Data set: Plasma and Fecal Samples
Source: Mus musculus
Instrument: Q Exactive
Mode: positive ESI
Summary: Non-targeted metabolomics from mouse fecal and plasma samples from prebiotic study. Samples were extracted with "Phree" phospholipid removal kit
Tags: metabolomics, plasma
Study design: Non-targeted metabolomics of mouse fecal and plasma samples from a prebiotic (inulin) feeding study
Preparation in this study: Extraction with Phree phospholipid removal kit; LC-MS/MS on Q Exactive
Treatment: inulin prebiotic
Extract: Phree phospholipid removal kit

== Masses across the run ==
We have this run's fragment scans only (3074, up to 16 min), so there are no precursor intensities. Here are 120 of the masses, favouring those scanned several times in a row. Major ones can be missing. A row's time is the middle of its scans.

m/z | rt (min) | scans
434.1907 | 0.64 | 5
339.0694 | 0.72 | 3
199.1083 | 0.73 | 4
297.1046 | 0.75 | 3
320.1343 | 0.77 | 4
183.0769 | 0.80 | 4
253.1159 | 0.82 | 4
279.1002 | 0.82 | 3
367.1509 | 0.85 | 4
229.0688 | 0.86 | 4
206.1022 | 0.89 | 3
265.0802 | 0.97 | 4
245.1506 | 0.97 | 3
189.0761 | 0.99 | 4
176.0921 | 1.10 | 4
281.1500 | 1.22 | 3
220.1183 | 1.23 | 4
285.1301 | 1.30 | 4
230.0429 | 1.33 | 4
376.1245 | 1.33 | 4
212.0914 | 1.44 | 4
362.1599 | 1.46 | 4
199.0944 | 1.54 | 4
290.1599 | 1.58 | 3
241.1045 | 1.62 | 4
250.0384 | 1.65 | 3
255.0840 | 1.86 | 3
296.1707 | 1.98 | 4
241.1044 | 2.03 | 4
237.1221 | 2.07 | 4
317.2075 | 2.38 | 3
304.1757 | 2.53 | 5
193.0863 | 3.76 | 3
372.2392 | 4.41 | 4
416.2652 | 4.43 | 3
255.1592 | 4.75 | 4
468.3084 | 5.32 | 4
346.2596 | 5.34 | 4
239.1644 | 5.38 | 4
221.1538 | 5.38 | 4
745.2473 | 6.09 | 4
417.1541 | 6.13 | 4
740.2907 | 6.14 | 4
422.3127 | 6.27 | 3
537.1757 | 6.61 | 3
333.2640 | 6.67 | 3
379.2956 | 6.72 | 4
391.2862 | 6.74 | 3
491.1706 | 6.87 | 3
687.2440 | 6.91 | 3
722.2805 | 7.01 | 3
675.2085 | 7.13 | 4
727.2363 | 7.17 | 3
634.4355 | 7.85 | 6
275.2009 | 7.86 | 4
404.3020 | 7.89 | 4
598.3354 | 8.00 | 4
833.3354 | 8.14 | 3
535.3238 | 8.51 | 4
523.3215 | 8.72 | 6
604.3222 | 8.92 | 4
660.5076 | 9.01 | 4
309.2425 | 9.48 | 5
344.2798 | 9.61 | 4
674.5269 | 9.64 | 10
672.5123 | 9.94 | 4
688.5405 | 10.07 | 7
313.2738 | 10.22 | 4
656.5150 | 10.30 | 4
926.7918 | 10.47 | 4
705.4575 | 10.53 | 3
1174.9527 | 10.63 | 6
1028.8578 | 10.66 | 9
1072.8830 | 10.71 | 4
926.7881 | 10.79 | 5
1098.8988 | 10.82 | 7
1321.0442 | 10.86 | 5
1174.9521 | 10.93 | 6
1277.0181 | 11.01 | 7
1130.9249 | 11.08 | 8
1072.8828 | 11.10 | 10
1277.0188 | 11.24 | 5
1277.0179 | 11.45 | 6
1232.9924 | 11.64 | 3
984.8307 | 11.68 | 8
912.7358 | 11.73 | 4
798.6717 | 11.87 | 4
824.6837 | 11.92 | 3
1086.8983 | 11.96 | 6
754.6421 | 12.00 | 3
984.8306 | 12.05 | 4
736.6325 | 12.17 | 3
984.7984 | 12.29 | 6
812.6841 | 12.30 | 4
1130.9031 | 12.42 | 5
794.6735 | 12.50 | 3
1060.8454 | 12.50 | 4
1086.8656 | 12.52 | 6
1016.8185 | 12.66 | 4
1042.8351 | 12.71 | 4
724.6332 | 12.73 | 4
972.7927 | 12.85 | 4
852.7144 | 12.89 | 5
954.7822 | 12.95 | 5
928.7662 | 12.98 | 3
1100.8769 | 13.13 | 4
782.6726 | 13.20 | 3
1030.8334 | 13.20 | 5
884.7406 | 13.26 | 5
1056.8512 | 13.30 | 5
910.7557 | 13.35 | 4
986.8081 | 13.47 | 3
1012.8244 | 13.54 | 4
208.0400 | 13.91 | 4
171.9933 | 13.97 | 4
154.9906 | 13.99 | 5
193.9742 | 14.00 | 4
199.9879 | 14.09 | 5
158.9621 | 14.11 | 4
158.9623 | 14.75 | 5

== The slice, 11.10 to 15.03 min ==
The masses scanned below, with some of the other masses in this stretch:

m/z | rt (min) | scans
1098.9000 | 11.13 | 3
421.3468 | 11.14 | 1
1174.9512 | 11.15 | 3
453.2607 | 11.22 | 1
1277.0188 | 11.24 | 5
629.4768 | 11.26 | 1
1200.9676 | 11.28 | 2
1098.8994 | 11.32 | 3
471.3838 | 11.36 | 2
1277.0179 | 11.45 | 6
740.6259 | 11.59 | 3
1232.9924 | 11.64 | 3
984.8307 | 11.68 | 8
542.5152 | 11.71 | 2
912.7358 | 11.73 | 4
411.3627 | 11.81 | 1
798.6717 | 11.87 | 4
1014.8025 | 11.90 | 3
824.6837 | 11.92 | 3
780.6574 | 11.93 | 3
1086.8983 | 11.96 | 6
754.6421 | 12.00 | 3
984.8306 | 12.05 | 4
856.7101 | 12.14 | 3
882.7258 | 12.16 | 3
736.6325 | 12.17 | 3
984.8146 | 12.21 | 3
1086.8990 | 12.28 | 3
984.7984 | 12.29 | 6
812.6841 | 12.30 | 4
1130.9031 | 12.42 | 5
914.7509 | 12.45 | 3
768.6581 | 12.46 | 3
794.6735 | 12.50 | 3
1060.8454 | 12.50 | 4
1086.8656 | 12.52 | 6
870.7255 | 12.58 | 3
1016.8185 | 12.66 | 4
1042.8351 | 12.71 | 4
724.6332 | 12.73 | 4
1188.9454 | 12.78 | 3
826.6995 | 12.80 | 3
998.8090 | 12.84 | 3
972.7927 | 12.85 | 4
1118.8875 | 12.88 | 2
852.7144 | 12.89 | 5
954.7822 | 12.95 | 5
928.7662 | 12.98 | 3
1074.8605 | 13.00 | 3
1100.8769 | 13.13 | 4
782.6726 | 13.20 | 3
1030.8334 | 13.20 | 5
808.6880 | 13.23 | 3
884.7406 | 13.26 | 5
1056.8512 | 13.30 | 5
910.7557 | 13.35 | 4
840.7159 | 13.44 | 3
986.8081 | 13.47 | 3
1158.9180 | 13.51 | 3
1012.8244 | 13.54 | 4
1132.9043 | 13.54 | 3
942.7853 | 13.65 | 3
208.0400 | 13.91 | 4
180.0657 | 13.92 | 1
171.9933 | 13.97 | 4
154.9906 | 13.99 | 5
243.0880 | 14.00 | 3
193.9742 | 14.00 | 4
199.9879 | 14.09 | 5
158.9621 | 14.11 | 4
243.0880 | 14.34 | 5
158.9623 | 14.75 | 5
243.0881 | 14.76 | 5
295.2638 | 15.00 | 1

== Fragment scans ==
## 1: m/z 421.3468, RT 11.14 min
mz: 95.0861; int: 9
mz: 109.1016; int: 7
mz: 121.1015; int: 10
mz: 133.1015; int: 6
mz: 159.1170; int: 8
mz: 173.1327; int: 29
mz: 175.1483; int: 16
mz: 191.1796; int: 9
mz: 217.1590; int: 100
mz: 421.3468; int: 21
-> Composition C30H45O+; not identified further.
Annotated peaks:
421.3468 = C30H45O+ (precursor)
217.1590 = C15H21O+
191.1796 = C14H23+
175.1483 = C13H19+
173.1327 = C13H17+
159.1170 = C12H15+
133.1015 = C10H13+
121.1015 = C9H13+
109.1016 = C8H13+
95.0861 = C7H11+

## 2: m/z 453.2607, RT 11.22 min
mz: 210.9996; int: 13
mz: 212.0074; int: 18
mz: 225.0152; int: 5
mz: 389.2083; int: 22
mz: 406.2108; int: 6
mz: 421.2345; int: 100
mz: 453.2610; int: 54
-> Precursor loses CH4O to 421.2345. Tentative formulas, best first: C23H37N2O7+ 0.18; C24H41N2O2S2+ 0.10. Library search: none.

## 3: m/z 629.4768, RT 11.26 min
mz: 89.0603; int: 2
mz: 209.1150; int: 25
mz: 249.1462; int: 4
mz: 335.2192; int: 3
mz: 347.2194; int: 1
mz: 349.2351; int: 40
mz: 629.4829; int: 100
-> Tentative formulas, best first: C37H66NaO6+ 0.09. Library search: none.

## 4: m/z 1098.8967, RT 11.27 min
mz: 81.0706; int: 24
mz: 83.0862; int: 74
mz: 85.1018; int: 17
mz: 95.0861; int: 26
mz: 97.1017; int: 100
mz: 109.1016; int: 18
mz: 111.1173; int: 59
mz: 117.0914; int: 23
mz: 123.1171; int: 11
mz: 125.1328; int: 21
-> By mass alone: 125.1328 C9H17+, 123.1171 C9H15+, 117.0914 C6H13O2+, 111.1173 C8H15+, 109.1016 C8H13+, 97.1017 C7H13+, 95.0861 C7H11+, 85.1018 C6H13+, 83.0862 C6H11+, 81.0706 C6H9+. No confident formula. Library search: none.

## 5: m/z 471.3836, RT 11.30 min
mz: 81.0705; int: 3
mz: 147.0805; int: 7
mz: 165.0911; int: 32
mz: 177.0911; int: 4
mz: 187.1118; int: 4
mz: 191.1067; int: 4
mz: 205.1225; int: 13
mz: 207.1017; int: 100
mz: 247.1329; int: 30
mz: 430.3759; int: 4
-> C31H51O3+; most likely C31H50O3 as [M+H]+. No structure assigned. Likely class: Prenol lipids.
Possible structures for C31H50O3 [M+H]+ (probability):
0.10 CCCCCCCCCCCCCC=CCC1(C)CCc2c(C)c(OC(C)=O)c(C)c(C)c2O1
0.08 CC(=O)Oc1c(C)c(C)c2c(c1C)CCC(C)(C=CCC(C)CCCC(C)CCCC(C)C)O2 (in silico)
0.82 none of these
Annotated peaks:
247.1329 = C15H19O3+
207.1017 = C12H15O3+
205.1225 = C13H17O2+
191.1067 = C12H15O2+
177.0911 = C11H13O2+
165.0911 = C10H13O2+
147.0805 = C10H11O+

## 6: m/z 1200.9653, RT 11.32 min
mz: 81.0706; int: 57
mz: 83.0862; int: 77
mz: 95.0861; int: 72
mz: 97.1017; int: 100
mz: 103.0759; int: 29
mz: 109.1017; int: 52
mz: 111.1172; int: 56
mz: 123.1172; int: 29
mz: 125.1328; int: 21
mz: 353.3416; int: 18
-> By mass alone: 125.1328 C9H17+, 123.1172 C9H15+, 111.1172 C8H15+, 109.1017 C8H13+, 103.0759 C5H11O2+, 97.1017 C7H13+, 95.0861 C7H11+, 83.0862 C6H11+, 81.0706 C6H9+. No confident formula. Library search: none.

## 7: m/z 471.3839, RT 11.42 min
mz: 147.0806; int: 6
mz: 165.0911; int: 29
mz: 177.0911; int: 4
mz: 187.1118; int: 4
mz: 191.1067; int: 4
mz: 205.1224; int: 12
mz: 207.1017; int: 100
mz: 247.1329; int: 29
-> Composition C31H51O3+; not identified further. Likely class: Prenol lipids.
Annotated peaks:
247.1329 = C15H19O3+
207.1017 = C12H15O3+
205.1224 = C13H17O2+
165.0911 = C10H13O2+
147.0806 = C10H11O+

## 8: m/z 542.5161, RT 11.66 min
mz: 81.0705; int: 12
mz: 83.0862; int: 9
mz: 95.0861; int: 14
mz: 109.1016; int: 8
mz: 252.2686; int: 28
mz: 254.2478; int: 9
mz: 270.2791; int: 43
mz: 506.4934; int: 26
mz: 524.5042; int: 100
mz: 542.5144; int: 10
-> C33H68NO4+; most likely C33H67NO4 as [M+H]+. No structure assigned. Likely class: Sphingolipids.
Annotated peaks:
542.5144 = C33H68NO4+ (precursor)
524.5042 = C33H66NO3+
506.4934 = C33H64NO2+
270.2791 = C17H36NO+
254.2478 = C16H32NO+
252.2686 = C17H34N+
109.1016 = C8H13+
95.0861 = C7H11+
83.0862 = C6H11+
81.0705 = C6H9+

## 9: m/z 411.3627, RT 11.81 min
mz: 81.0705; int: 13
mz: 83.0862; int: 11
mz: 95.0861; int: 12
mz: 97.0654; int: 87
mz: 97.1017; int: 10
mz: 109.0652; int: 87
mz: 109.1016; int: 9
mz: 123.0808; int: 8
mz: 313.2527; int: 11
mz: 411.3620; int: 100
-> Level 3: related to the [M+H]+ ion of Brassicasterol, CC(C)C(C)C=CC(C)C1CCC2C3CC=C4CC(O)CCC4(C)C3CCC12C, with +C (+12.0000 Da). Ion C29H47O+, neutral C29H46O. Treat the relationship as a lead only.
Annotated peaks:
411.3620 = C29H47O+ (precursor)
123.0808 = C8H11O+
109.1016 = C8H13+
109.0652 = C7H9O+
97.1017 = C7H13+
97.0654 = C6H9O+
95.0861 = C7H11+
83.0862 = C6H11+
81.0705 = C6H9+

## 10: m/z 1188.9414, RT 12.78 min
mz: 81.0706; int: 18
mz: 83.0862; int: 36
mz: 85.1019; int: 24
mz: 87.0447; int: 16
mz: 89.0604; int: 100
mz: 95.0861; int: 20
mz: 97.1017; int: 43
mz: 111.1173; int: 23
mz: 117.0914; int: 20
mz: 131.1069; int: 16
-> By mass alone: 131.1069 C7H15O2+, 117.0914 C6H13O2+, 111.1173 C8H15+, 97.1017 C7H13+, 95.0861 C7H11+, 89.0604 C4H9O2+, 87.0447 C4H7O2+, 85.1019 C6H13+, 83.0862 C6H11+, 81.0706 C6H9+. No confident formula. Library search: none.

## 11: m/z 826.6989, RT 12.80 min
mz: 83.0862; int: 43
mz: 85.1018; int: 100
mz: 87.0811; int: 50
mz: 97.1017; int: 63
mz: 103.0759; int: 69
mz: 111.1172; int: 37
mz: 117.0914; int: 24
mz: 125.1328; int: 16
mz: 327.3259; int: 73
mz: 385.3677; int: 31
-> Ion formula probably C45H96NO11+.
Annotated peaks:
385.3677 = C24H49O3+
327.3259 = C21H43O2+
125.1328 = C9H17+
117.0914 = C6H13O2+
111.1172 = C8H15+
103.0759 = C5H11O2+
97.1017 = C7H13+
87.0811 = C5H11O+
85.1018 = C6H13+
83.0862 = C6H11+

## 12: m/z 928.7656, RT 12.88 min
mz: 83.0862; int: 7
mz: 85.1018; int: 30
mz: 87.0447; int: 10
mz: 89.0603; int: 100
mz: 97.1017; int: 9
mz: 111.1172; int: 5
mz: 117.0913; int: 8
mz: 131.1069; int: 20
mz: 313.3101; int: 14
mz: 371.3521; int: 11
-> C50H106NO13+; most likely C50H102O13 as [M+NH4]+. No structure assigned. Likely class: Organooxygen compounds.
Annotated peaks:
371.3521 = C23H47O3+
313.3101 = C20H41O2+
131.1069 = C7H15O2+
117.0913 = C6H13O2+
111.1172 = C8H15+
97.1017 = C7H13+
87.0447 = C4H7O2+
85.1018 = C6H13+
83.0862 = C6H11+

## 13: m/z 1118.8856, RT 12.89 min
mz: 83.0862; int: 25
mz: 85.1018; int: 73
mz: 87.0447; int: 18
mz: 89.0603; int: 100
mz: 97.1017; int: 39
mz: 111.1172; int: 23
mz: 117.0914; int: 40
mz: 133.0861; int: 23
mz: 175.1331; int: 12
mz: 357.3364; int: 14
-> By mass alone: 133.0861 C6H13O3+, 117.0914 C6H13O2+, 111.1172 C8H15+, 97.1017 C7H13+, 89.0603 C4H9O2+, 87.0447 C4H7O2+, 85.1018 C6H13+, 83.0862 C6H11+. No confident formula. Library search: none.

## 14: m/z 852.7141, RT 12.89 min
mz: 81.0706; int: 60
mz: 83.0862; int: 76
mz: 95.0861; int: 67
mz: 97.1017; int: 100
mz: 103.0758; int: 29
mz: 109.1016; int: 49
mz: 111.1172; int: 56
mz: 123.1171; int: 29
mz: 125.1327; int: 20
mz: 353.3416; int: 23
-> By mass alone: 125.1327 C9H17+, 123.1171 C9H15+, 111.1172 C8H15+, 109.1016 C8H13+, 103.0758 C5H11O2+, 97.1017 C7H13+, 95.0861 C7H11+, 83.0862 C6H11+, 81.0706 C6H9+. No confident formula. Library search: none.

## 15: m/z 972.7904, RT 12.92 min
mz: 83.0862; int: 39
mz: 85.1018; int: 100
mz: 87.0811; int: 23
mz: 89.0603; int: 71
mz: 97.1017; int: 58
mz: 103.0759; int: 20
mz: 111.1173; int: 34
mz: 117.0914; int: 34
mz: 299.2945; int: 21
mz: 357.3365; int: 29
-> By mass alone: 117.0914 C6H13O2+, 111.1173 C8H15+, 103.0759 C5H11O2+, 97.1017 C7H13+, 89.0603 C4H9O2+, 87.0811 C5H11O+, 85.1018 C6H13+, 83.0862 C6H11+. No confident formula. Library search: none.

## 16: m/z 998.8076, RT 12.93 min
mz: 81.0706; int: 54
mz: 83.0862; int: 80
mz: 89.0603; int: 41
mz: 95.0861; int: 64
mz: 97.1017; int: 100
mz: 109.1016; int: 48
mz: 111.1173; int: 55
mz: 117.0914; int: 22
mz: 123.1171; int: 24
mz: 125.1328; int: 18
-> By mass alone: 125.1328 C9H17+, 123.1171 C9H15+, 117.0914 C6H13O2+, 111.1173 C8H15+, 109.1016 C8H13+, 97.1017 C7H13+, 95.0861 C7H11+, 89.0603 C4H9O2+, 83.0862 C6H11+, 81.0706 C6H9+. No confident formula. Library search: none.

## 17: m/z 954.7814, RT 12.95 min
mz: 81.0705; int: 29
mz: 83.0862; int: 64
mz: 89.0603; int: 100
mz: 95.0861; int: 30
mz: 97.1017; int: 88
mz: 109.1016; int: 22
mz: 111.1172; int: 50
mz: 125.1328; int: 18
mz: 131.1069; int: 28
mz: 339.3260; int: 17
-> By mass alone: 131.1069 C7H15O2+, 125.1328 C9H17+, 111.1172 C8H15+, 109.1016 C8H13+, 97.1017 C7H13+, 95.0861 C7H11+, 89.0603 C4H9O2+, 83.0862 C6H11+, 81.0705 C6H9+. No confident formula. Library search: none.

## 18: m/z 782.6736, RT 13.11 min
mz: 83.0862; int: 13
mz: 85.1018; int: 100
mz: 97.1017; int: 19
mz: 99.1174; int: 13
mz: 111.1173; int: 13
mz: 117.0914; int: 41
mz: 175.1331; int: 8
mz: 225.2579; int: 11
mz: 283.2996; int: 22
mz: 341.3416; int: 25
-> C43H92NO10+; most likely C43H88O10 as [M+NH4]+. No structure assigned. Likely class: Organooxygen compounds.
Possible structures for C43H88O10 [M+NH4]+ (probability):
0.19 CCCCCCCCCCCCCCCCOCC(C)OCC(C)OCC(C)OCC(C)OCC(C)OCC(C)OCC(C)OCC(C)OCC(C)O (in silico)
0.81 none of these
Annotated peaks:
341.3416 = C22H45O2+
283.2996 = C19H39O+
225.2579 = C16H33+
175.1331 = C9H19O3+
117.0914 = C6H13O2+
111.1173 = C8H15+
99.1174 = C7H15+
97.1017 = C7H13+
85.1018 = C6H13+
83.0862 = C6H11+

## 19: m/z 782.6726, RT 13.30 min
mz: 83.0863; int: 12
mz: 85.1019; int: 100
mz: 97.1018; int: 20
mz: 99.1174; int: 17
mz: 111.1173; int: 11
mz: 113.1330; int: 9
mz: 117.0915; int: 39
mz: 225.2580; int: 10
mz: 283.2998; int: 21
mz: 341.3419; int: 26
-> C43H92NO10+; most likely C43H88O10 as [M+NH4]+. No structure assigned. Likely class: Organooxygen compounds.
Possible structures for C43H88O10 [M+NH4]+ (probability):
0.19 CCCCCCCCCCCCCCCCOCC(C)OCC(C)OCC(C)OCC(C)OCC(C)OCC(C)OCC(C)OCC(C)OCC(C)O (in silico)
0.81 none of these
Annotated peaks:
341.3419 = C22H45O2+
283.2998 = C19H39O+
225.2580 = C16H33+
117.0915 = C6H13O2+
113.1330 = C8H17+
111.1173 = C8H15+
99.1174 = C7H15+
97.1018 = C7H13+
85.1019 = C6H13+
83.0863 = C6H11+

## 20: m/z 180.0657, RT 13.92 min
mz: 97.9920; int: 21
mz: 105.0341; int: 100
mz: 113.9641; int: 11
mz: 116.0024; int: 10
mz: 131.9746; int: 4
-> Composition C9H10NO3+; not identified further. Likely class: Benzene and substituted derivatives.
Annotated peaks:
105.0341 = C7H5O+

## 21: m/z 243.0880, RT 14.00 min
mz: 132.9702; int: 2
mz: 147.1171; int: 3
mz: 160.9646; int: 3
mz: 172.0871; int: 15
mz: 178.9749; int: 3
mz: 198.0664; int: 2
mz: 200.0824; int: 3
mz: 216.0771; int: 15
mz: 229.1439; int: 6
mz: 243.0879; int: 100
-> [M+H]+ of C12H10N4O2: lumichrome, Cc1cc2nc3[nH]c(=O)[nH]c(=O)c3nc2cc1C, or an isomer much like it. Likely class: Pteridines and derivatives.
Possible structures for C12H10N4O2 [M+H]+ (probability):
0.43 lumichrome, Cc1cc2nc3[nH]c(=O)[nH]c(=O)c3nc2cc1C
0.03 8,9-dimethyl-1H-pyrimido[5,4-c]cinnoline-2,4-dione, Cc1cc2nnc3c(=O)[nH]c(=O)[nH]c3c2cc1C
0.54 none of these
Annotated peaks:
243.0879 = C12H11N4O2+ (precursor)
216.0771 = C11H10N3O2+
200.0824 = C11H10N3O+
198.0664 = C11H8N3O+
172.0871 = C10H10N3+

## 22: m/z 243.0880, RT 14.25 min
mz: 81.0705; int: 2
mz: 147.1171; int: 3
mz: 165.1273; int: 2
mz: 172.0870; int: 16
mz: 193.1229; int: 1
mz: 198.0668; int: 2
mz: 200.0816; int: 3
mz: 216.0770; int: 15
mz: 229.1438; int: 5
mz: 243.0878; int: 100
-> [M+H]+ of C12H10N4O2: lumichrome, Cc1cc2nc3[nH]c(=O)[nH]c(=O)c3nc2cc1C, or an isomer much like it.
Possible structures for C12H10N4O2 [M+H]+ (probability):
0.45 lumichrome, Cc1cc2nc3[nH]c(=O)[nH]c(=O)c3nc2cc1C
0.55 none of these
Annotated peaks:
243.0878 = C12H11N4O2+ (precursor)
216.0770 = C11H10N3O2+
200.0816 = C11H10N3O+
198.0668 = C11H8N3O+
172.0870 = C10H10N3+

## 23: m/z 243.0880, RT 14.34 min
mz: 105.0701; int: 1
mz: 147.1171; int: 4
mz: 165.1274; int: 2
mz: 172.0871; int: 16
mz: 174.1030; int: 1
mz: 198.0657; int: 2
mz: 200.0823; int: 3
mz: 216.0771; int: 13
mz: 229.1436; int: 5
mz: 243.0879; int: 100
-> [M+H]+ of C12H10N4O2: lumichrome, Cc1cc2nc3[nH]c(=O)[nH]c(=O)c3nc2cc1C, or an isomer much like it. Likely class: Pteridines and derivatives.
Possible structures for C12H10N4O2 [M+H]+ (probability):
0.45 lumichrome, Cc1cc2nc3[nH]c(=O)[nH]c(=O)c3nc2cc1C
0.55 none of these
Annotated peaks:
243.0879 = C12H11N4O2+ (precursor)
216.0771 = C11H10N3O2+
200.0823 = C11H10N3O+
172.0871 = C10H10N3+
105.0701 = C8H9+

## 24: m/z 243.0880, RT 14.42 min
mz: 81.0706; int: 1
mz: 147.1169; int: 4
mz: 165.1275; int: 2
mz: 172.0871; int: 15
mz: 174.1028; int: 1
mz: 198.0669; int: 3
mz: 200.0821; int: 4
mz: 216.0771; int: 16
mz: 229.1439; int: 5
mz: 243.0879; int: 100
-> [M+H]+ of C12H10N4O2: lumichrome, Cc1cc2nc3[nH]c(=O)[nH]c(=O)c3nc2cc1C, or an isomer much like it. Likely class: Pteridines and derivatives.
Possible structures for C12H10N4O2 [M+H]+ (probability):
0.46 lumichrome, Cc1cc2nc3[nH]c(=O)[nH]c(=O)c3nc2cc1C
0.54 none of these
Annotated peaks:
243.0879 = C12H11N4O2+ (precursor)
216.0771 = C11H10N3O2+
200.0821 = C11H10N3O+
198.0669 = C11H8N3O+
172.0871 = C10H10N3+

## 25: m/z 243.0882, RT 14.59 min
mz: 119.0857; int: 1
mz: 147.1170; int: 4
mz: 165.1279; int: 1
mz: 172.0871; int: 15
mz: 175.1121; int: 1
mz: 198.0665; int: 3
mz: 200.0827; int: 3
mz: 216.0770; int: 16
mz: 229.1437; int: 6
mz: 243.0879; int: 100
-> [M+H]+ of C12H10N4O2: lumichrome, Cc1cc2nc3[nH]c(=O)[nH]c(=O)c3nc2cc1C, or an isomer much like it.
Possible structures for C12H10N4O2 [M+H]+ (probability):
0.44 lumichrome, Cc1cc2nc3[nH]c(=O)[nH]c(=O)c3nc2cc1C
0.03 8,9-dimethyl-1H-pyrimido[5,4-c]cinnoline-2,4-dione, Cc1cc2nnc3c(=O)[nH]c(=O)[nH]c3c2cc1C
0.53 none of these
Annotated peaks:
243.0879 = C12H11N4O2+ (precursor)
216.0770 = C11H10N3O2+
200.0827 = C11H10N3O+
198.0665 = C11H8N3O+
172.0871 = C10H10N3+
119.0857 = C9H11+

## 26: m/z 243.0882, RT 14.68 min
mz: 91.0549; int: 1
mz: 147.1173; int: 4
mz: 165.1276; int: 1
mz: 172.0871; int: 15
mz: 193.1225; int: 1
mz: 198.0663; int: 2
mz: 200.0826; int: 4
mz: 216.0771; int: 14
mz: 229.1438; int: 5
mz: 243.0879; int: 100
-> [M+H]+ of C12H10N4O2: lumichrome, Cc1cc2nc3[nH]c(=O)[nH]c(=O)c3nc2cc1C, or an isomer much like it. Likely class: Pteridines and derivatives.
Possible structures for C12H10N4O2 [M+H]+ (probability):
0.45 lumichrome, Cc1cc2nc3[nH]c(=O)[nH]c(=O)c3nc2cc1C
0.55 none of these
Annotated peaks:
243.0879 = C12H11N4O2+ (precursor)
216.0771 = C11H10N3O2+
200.0826 = C11H10N3O+
198.0663 = C11H8N3O+
172.0871 = C10H10N3+
91.0549 = C7H7+

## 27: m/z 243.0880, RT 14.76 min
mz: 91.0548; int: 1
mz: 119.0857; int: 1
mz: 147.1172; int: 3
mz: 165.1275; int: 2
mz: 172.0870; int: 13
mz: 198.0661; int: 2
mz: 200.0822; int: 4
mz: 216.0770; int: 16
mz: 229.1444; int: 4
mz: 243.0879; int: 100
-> [M+H]+ of C12H10N4O2: lumichrome, Cc1cc2nc3[nH]c(=O)[nH]c(=O)c3nc2cc1C, or an isomer much like it. Likely class: Pteridines and derivatives.
Possible structures for C12H10N4O2 [M+H]+ (probability):
0.45 lumichrome, Cc1cc2nc3[nH]c(=O)[nH]c(=O)c3nc2cc1C
0.55 none of these
Annotated peaks:
243.0879 = C12H11N4O2+ (precursor)
216.0770 = C11H10N3O2+
200.0822 = C11H10N3O+
198.0661 = C11H8N3O+
172.0870 = C10H10N3+
119.0857 = C9H11+
91.0548 = C7H7+

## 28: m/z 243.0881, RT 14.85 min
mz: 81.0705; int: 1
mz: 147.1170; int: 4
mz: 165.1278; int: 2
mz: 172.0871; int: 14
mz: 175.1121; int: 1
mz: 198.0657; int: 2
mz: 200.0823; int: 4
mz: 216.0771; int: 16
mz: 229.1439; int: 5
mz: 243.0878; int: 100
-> [M+H]+ of C12H10N4O2: lumichrome, Cc1cc2nc3[nH]c(=O)[nH]c(=O)c3nc2cc1C, or an isomer much like it. Likely class: Pteridines and derivatives.
Possible structures for C12H10N4O2 [M+H]+ (probability):
0.46 lumichrome, Cc1cc2nc3[nH]c(=O)[nH]c(=O)c3nc2cc1C
0.54 none of these
Annotated peaks:
243.0878 = C12H11N4O2+ (precursor)
216.0771 = C11H10N3O2+
200.0823 = C11H10N3O+
172.0871 = C10H10N3+

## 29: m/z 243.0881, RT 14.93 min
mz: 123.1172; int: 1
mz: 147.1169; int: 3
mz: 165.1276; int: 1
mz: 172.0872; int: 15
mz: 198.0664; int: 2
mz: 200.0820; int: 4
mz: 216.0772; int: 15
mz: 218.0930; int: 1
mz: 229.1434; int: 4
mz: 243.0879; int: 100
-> [M+H]+ of C12H10N4O2: lumichrome, Cc1cc2nc3[nH]c(=O)[nH]c(=O)c3nc2cc1C, or an isomer much like it.
Possible structures for C12H10N4O2 [M+H]+ (probability):
0.46 lumichrome, Cc1cc2nc3[nH]c(=O)[nH]c(=O)c3nc2cc1C
0.54 none of these
Annotated peaks:
243.0879 = C12H11N4O2+ (precursor)
216.0772 = C11H10N3O2+
200.0820 = C11H10N3O+
198.0664 = C11H8N3O+
172.0872 = C10H10N3+

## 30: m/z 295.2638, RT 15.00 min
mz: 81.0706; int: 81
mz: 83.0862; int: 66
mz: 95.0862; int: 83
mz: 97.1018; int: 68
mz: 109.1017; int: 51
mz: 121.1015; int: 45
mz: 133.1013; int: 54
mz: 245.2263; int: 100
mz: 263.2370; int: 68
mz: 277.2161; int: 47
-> Composition C19H35O2+; not identified further.
Annotated peaks:
263.2370 = C18H31O+
245.2263 = C18H29+
133.1013 = C10H13+
121.1015 = C9H13+
109.1017 = C8H13+
97.1018 = C7H13+
95.0862 = C7H11+
83.0862 = C6H11+
81.0706 = C6H9+

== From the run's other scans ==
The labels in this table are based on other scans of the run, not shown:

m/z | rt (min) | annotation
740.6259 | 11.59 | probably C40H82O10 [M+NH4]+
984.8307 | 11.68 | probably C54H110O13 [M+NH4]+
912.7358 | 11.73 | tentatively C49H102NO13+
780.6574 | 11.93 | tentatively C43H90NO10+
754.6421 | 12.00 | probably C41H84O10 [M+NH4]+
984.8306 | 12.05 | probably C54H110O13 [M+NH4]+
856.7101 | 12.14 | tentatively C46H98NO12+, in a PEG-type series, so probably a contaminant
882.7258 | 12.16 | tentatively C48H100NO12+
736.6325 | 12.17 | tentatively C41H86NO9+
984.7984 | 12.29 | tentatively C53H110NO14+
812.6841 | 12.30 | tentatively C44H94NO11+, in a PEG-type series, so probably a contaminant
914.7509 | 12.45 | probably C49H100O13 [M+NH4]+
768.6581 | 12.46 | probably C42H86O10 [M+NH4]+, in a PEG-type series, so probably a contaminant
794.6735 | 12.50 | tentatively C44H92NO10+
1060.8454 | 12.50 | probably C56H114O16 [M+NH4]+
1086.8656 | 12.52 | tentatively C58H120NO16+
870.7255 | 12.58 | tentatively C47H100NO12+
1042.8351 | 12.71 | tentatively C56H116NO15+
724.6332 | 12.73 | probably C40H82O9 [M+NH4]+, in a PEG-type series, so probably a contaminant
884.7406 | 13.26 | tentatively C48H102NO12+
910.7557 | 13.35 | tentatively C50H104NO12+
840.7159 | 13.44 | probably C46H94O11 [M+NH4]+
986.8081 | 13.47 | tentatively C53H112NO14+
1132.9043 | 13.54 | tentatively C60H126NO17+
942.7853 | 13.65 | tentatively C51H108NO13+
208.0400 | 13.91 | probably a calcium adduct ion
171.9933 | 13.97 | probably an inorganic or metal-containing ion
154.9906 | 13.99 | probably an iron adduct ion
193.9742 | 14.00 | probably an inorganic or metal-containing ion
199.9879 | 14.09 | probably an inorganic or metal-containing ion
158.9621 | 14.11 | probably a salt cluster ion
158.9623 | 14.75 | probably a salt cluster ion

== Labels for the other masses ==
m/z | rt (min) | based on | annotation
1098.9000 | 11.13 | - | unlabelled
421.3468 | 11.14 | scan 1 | C30H45O+
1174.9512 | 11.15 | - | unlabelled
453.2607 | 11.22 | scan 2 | unlabelled
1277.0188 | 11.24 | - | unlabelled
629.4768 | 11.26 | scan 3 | unlabelled
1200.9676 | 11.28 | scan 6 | unlabelled
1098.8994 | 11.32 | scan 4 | unlabelled
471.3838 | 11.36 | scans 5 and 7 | probably C31H50O3 [M+H]+
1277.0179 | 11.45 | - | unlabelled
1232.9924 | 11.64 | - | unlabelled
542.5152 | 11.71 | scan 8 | probably C33H67NO4 [M+H]+
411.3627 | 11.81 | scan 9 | probably C29H46O [M+H]+
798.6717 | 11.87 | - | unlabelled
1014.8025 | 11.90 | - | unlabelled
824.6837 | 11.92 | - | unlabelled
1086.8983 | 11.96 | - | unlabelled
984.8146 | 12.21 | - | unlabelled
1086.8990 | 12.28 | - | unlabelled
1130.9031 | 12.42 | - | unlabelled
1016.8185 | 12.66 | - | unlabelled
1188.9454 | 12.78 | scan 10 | unlabelled
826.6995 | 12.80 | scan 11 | tentatively C45H96NO11+
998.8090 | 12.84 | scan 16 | unlabelled
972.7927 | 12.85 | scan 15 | unlabelled
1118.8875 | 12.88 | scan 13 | unlabelled
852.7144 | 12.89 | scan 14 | unlabelled
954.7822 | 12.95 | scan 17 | unlabelled
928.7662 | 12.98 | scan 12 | probably C50H102O13 [M+NH4]+
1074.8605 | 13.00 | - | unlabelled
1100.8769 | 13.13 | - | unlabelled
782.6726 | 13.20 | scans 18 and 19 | probably C43H88O10 [M+NH4]+
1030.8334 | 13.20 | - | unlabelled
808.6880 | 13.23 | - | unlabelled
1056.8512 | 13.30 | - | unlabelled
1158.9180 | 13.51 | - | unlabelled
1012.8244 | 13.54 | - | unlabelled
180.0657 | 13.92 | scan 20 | C9H10NO3+
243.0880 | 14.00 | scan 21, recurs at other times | lumichrome or an isomer, C12H10N4O2 [M+H]+ (perhaps background, or a peak's tail)
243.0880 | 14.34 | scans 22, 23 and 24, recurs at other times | lumichrome or an isomer, C12H10N4O2 [M+H]+ (perhaps background, or a peak's tail)
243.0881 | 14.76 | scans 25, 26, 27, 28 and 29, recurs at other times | lumichrome or an isomer, C12H10N4O2 [M+H]+ (perhaps background, or a peak's tail)
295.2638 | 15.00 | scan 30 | C19H35O2+